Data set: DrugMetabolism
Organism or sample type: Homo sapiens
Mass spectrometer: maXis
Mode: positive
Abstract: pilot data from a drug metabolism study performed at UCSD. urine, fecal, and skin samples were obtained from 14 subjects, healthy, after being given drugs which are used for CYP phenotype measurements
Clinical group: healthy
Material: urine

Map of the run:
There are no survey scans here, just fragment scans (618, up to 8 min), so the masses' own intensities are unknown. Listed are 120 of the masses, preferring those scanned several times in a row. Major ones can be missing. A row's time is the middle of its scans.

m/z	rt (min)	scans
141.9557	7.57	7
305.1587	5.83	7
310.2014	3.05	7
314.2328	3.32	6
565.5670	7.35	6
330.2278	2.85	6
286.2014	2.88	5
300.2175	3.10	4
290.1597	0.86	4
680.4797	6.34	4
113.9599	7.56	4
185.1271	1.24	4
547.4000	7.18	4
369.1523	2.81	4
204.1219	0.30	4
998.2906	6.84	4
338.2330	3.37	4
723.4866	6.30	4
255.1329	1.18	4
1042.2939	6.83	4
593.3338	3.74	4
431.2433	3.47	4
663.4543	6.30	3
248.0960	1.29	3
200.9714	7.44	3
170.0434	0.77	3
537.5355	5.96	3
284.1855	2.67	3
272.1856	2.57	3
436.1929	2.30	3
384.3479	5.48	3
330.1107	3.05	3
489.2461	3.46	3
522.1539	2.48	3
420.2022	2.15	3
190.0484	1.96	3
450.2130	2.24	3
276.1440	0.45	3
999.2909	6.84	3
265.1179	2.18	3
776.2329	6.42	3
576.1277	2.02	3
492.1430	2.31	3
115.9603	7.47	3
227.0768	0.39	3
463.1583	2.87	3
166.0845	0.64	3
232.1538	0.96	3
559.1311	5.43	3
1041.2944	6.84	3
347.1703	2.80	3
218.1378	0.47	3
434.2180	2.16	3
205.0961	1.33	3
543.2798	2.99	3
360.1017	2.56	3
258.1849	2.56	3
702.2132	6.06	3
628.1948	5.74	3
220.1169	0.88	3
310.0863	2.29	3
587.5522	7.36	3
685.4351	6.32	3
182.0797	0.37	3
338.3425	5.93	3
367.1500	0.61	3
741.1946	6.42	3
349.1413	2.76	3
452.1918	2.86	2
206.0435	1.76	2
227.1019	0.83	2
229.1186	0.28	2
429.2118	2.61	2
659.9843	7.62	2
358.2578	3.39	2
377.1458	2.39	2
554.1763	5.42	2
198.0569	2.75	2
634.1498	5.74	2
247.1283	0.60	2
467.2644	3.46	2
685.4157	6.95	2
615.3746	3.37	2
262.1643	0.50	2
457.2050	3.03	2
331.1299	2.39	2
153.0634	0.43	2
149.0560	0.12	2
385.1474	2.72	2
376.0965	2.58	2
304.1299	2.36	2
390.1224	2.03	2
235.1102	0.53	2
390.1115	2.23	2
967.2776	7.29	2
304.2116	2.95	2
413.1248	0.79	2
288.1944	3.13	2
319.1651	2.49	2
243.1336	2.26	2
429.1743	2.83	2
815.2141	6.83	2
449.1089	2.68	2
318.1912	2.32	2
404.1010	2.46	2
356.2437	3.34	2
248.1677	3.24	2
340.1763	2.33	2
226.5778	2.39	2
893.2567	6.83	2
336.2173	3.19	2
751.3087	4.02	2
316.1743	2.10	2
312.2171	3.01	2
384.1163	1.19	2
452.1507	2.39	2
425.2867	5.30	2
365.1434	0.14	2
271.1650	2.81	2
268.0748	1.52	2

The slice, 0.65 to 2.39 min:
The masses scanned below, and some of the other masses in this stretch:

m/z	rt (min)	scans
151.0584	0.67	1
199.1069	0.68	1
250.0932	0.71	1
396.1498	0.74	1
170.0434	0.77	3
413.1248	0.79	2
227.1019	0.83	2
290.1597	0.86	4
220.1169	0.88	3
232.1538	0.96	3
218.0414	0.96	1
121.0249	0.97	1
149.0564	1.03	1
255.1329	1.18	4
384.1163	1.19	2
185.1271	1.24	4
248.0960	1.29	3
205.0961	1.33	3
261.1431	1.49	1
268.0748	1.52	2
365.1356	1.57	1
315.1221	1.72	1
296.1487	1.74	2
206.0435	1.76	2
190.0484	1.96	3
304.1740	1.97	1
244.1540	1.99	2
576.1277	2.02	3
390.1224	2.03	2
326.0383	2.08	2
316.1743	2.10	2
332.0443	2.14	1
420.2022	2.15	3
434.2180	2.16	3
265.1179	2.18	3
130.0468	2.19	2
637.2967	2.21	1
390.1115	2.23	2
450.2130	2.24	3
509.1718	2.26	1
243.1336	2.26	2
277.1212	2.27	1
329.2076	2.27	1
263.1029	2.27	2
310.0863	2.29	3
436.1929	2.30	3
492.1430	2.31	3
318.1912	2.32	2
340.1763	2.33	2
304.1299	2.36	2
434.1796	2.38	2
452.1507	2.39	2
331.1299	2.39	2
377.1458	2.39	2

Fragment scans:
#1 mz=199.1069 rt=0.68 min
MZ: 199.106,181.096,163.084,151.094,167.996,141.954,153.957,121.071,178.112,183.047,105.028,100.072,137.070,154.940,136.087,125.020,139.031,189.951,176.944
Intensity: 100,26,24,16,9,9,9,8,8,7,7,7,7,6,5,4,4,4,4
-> Composition C9H15N2O3+; not identified further. This scan alone may not settle the call.

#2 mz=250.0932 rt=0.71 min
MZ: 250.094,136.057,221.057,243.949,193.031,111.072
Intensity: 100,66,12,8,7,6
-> Composition C10H12N5O3+; not identified further. This scan alone may not settle the call.

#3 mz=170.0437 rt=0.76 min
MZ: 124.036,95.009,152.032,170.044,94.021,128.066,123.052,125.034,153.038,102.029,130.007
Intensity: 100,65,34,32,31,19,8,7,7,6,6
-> Composition C7H8NO4+; not identified further. This scan alone may not settle the call.

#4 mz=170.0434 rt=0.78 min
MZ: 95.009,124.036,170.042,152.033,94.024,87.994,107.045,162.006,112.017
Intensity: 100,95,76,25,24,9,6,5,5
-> Ion formula probably C7H8NO4+. This scan alone may not settle the call.

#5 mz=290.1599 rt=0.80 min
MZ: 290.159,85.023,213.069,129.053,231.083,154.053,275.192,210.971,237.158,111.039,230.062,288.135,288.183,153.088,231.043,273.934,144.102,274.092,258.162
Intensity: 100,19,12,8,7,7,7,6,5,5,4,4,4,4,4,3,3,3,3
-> Ion C13H24NO6+, likely [M+H]+ of C13H23NO6; structure open.

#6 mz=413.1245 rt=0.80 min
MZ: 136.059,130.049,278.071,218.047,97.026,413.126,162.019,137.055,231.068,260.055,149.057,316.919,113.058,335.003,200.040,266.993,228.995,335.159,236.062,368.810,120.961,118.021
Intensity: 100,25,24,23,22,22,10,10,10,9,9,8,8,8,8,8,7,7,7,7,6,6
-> Ion C15H21N6O6S+, likely [M+H]+ of C15H20N6O6S; structure open.
Peak assignments:
130.049: C5H8NO3+
200.040: C5H6N5O4+
236.062: C5H10N5O6+ loss of C10H11NS
413.126: precursor
Chance of each structure for C15H20N6O6S [M+H]+:
CC(=O)NC(CSCC1OC(n2cnc3c(N)ncnc32)C(O)C1O)C(=O)O (in silico) (11%)
CC(=O)OC1C(O)C(CSCC(N)C(=O)O)OC1n1cnc2c(N)ncnc21 (in silico) (6%)
something else (83%)

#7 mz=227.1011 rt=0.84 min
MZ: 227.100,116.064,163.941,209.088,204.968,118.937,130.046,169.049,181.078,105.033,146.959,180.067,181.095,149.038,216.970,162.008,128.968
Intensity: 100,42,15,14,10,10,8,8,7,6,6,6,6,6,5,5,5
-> Composition C10H15N2O4+; not identified further. This scan alone may not settle the call.

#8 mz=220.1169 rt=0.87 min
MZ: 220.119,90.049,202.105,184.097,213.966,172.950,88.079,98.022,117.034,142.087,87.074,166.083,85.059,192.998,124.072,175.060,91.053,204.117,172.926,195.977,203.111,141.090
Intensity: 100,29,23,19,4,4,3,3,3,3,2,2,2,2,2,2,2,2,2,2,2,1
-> Composition C9H18NO5+; not identified further. This scan alone may not settle the call.
Peak assignments:
98.022: C4H4NO2+
117.034: C8H5O+
141.090: C8H13O2+ loss of CH5NO3
142.087: C7H12NO2+ loss of C2H6O3
175.060: C7H11O5+ loss of C2H7N
184.097: C9H14NO3+ loss of 2 H2O
202.105: C9H16NO4+ loss of H2O
220.119: precursor

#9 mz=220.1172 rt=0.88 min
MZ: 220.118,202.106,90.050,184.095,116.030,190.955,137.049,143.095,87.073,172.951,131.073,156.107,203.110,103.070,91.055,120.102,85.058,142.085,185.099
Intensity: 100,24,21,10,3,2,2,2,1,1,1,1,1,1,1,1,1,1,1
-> Tentatively pantothenic acid, CC(C)(CO)C(O)C(=O)NCCC(=O)O (C9H17NO5, [M+H]+). This scan alone may not settle the call.
Peak assignments:
120.102: C5H14NO2+ loss of C4H4O3
142.085: C7H12NO2+ loss of C2H6O3
184.095: C9H14NO3+ loss of 2 H2O
202.106: C9H16NO4+ loss of H2O
220.118: precursor
Chance of each structure for C9H17NO5 [M+H]+:
pantothenic acid, CC(C)(CO)C(O)C(=O)NCCC(=O)O (52%)
something else (48%)

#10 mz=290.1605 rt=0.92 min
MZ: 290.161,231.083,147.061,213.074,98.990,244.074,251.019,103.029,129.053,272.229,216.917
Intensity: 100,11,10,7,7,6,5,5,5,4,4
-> Composition C13H24NO6+; not identified further. This scan alone may not settle the call.

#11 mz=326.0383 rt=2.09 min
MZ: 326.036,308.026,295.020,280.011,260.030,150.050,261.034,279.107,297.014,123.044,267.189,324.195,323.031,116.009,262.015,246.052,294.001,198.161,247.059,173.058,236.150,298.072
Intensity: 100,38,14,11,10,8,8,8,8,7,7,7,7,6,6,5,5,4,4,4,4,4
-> Ion formula probably C11H12N5O3S2+. This scan alone may not settle the call.

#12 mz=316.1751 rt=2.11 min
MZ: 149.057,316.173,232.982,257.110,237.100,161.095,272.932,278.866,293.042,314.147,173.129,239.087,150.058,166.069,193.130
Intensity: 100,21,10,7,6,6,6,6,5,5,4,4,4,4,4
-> Ion formula probably C15H26NO6+. This scan alone may not settle the call. Some main peaks are unassigned, so the spectrum may be mixed.

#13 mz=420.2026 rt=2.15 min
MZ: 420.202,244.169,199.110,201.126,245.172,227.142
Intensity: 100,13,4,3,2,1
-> Tentatively O=C(O)C1OC(Oc2ccc3c(c2)C24CCCCC2C(C3)NCC4)C(O)C(O)C1O or a related isomer (C22H29NO7, [M+H]+). Likely class: Morphinans.
Peak assignments:
199.110: C14H15O+
201.126: C14H17O+
227.142: C16H19O+ loss of C6H11NO6
244.169: C16H22NO+ loss of C6H8O6
420.202: precursor

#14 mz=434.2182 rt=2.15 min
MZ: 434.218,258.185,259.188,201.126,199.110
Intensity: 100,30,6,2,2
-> Tentatively dextrorphan O-glucuronide, CN1CCC23CCCCC2C1Cc1ccc(OC2OC(C(=O)O)C(O)C(O)C2O)cc13 or a related isomer (C23H31NO7, [M+H]+). Likely class: Morphinans.
Peak assignments:
199.110: C14H15O+
201.126: C14H17O+
258.185: C17H24NO+ loss of C6H8O6
434.218: precursor

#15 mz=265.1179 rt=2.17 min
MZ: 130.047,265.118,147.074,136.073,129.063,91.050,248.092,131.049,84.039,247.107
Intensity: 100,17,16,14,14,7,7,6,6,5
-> Phenylacetylglutamine, NC(=O)CCC(NC(=O)Cc1ccccc1)C(=O)O; C13H16N2O4, [M+H]+. No standard was run. Some main peaks are unassigned, so the spectrum may be mixed.

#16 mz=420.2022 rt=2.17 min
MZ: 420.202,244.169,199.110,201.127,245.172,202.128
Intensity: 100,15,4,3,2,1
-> Tentatively O=C(O)C1OC(Oc2ccc3c(c2)C24CCCCC2C(C3)NCC4)C(O)C(O)C1O or a related isomer (C22H29NO7, [M+H]+).
Peak assignments:
199.110: C14H15O+
201.127: C14H17O+
244.169: C16H22NO+ loss of C6H8O6
420.202: precursor

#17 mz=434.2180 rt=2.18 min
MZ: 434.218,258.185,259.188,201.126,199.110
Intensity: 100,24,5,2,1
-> Tentatively dextrorphan O-glucuronide, CN1CCC23CCCCC2C1Cc1ccc(OC2OC(C(=O)O)C(O)C(O)C2O)cc13 or a related isomer (C23H31NO7, [M+H]+).
Peak assignments:
199.110: C14H15O+
201.126: C14H17O+
258.185: C17H24NO+ loss of C6H8O6
434.218: precursor

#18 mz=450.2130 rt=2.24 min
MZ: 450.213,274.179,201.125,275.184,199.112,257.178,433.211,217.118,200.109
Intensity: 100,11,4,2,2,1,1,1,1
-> Ion C23H32NO8+, likely [M+H]+ of C23H31NO8; structure open.
Peak assignments:
199.112: C14H15O+
201.125: C14H17O+
274.179: C17H24NO2+ loss of C6H8O6
450.213: precursor
Chance of each structure for C23H31NO8 [M+H]+:
C[N+]1([O-])CCC23CCCCC2C1Cc1ccc(OC2OC(C(=O)O)C(O)C(O)C2O)cc13 (in silico) (11%)
CN1CCC23CCCCC2C1C(O)c1ccc(OC2OC(C(=O)O)C(O)C(O)C2O)cc13 (11%)
something else (78%)

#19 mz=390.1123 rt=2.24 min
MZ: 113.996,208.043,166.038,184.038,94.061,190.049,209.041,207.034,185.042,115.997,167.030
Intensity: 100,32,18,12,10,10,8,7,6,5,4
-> Composition C18H20N3O5S+; not identified further. Some main peaks are unassigned, so the spectrum may be mixed.

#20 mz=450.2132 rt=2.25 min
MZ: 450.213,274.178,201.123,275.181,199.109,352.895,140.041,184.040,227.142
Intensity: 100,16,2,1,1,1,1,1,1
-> Ion C23H32NO8+, likely [M+H]+ of C23H31NO8; structure open.
Peak assignments:
184.040: C11H6NO2+
199.109: C14H15O+
227.142: C16H19O+
274.178: C17H24NO2+ loss of C6H8O6
450.213: precursor
Chance of each structure for C23H31NO8 [M+H]+:
C[N+]1([O-])CCC23CCCCC2C1Cc1ccc(OC2OC(C(=O)O)C(O)C(O)C2O)cc13 (in silico) (11%)
CN1CCC23CCCCC2C1C(O)c1ccc(OC2OC(C(=O)O)C(O)C(O)C2O)cc13 (11%)
something else (78%)

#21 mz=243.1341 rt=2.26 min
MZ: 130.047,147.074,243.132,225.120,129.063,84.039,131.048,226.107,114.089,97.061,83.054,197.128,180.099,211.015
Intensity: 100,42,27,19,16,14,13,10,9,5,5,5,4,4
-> Ion C11H19N2O4+, likely [M+H]+ of C11H18N2O4; structure open. Some main peaks are unassigned, so the spectrum may be mixed.

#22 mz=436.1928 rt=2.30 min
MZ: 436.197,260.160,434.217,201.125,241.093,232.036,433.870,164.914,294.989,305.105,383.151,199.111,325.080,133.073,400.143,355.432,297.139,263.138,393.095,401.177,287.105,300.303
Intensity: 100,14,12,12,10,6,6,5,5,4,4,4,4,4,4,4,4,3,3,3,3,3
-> Precursor loses C6H8O6 to 260.160. No confident formula. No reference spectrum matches.

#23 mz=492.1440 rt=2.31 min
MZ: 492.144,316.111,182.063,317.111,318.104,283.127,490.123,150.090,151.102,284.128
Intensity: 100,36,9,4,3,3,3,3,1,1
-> Ion formula probably C22H26N3O8S+.
Peak assignments:
150.090: C9H12NO+
182.063: C9H12NOS+
492.144: precursor
Chance of each structure for C22H25N3O8S [M+H]+:
COc1c(C)cnc(CSc2nc3ccc(OC4OC(C(=O)O)C(O)C(O)C4O)cc3[nH]2)c1C (in silico) (17%)
something else (83%)

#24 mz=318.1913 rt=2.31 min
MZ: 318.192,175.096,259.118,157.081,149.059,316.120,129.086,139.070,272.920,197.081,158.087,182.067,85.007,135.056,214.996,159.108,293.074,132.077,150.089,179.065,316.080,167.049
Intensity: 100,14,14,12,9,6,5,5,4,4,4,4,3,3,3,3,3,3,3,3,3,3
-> Ion formula probably C15H28NO6+. This scan alone may not settle the call.

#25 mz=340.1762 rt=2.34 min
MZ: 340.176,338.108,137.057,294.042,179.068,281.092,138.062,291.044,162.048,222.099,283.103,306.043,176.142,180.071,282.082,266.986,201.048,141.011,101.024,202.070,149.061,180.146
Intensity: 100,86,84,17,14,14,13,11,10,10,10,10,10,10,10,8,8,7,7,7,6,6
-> Ion formula probably C17H26NO6+. This scan alone may not settle the call. Some main peaks are unassigned, so the spectrum may be mixed.

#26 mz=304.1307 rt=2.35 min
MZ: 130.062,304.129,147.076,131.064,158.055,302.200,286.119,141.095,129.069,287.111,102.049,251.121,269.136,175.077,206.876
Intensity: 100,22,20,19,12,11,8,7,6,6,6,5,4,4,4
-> Tentatively indol-3-ylacetylglutamine, NC(=O)CCC(NC(=O)Cc1c[nH]c2ccccc12)C(=O)O (C15H17N3O4, [M+H]+).
Peak assignments:
129.069: C10H9+ loss of C5H9N3O4
147.076: C5H11N2O3+ loss of C10H7NO
158.055: C5H8N3O3+ loss of C10H10O
286.119: C15H16N3O3+ loss of H2O
304.129: precursor
Chance of each structure for C15H17N3O4 [M+H]+:
indol-3-ylacetylglutamine, NC(=O)CCC(NC(=O)Cc1c[nH]c2ccccc12)C(=O)O (61%)
NC(=O)CCC(NC(=O)Cc1cc2ccccc2[nH]1)C(=O)O (5%)
something else (34%)

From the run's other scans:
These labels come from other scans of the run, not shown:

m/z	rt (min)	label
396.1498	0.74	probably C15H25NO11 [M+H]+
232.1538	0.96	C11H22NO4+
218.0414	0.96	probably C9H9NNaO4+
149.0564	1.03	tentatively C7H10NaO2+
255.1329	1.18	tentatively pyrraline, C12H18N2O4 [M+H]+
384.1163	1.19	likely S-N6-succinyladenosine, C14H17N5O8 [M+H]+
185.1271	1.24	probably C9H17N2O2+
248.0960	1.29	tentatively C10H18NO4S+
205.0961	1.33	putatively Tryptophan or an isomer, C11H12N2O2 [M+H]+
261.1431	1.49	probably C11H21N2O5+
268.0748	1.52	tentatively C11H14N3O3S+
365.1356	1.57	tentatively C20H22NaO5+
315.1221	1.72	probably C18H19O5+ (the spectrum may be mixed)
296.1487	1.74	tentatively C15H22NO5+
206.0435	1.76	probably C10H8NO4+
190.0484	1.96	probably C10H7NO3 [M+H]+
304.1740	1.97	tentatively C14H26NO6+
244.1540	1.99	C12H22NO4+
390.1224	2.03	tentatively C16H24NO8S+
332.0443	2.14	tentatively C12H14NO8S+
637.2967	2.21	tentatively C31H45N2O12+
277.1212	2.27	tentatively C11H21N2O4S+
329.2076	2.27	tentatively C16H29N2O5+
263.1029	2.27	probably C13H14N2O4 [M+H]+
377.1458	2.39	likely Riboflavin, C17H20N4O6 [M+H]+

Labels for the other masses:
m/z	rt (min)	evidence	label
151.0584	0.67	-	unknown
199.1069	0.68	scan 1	probably C9H15N2O3+
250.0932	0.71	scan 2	probably C10H12N5O3+
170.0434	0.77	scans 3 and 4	probably C7H8NO4+
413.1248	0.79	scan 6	probably C15H20N6O6S [M+H]+
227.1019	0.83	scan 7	probably C10H15N2O4+
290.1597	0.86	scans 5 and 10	probably C13H23NO6 [M+H]+
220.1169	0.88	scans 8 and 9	tentatively pantothenic acid, C9H17NO5 [M+H]+
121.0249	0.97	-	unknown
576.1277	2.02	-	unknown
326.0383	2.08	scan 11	tentatively C11H12N5O3S2+
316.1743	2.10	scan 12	tentatively C15H26NO6+ (the spectrum may be mixed)
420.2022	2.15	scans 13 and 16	tentatively O=C(O)C1OC(Oc2ccc3c(c2)C24CCCCC2C(C3)NCC4)C(O)C(O)C1O or an isomer, C22H29NO7 [M+H]+
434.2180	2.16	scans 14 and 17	tentatively dextrorphan O-glucuronide or an isomer, C23H31NO7 [M+H]+
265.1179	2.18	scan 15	likely Phenylacetylglutamine, C13H16N2O4 [M+H]+ (the spectrum may be mixed)
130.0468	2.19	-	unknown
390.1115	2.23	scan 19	probably C18H20N3O5S+ (the spectrum may be mixed)
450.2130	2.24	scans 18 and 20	probably C23H31NO8 [M+H]+
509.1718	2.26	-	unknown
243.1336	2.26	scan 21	probably C11H18N2O4 [M+H]+ (the spectrum may be mixed)
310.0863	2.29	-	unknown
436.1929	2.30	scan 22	unknown
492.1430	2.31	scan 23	tentatively C22H26N3O8S+
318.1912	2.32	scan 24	tentatively C15H28NO6+
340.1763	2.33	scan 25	tentatively C17H26NO6+ (the spectrum may be mixed)
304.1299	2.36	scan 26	tentatively indol-3-ylacetylglutamine, C15H17N3O4 [M+H]+
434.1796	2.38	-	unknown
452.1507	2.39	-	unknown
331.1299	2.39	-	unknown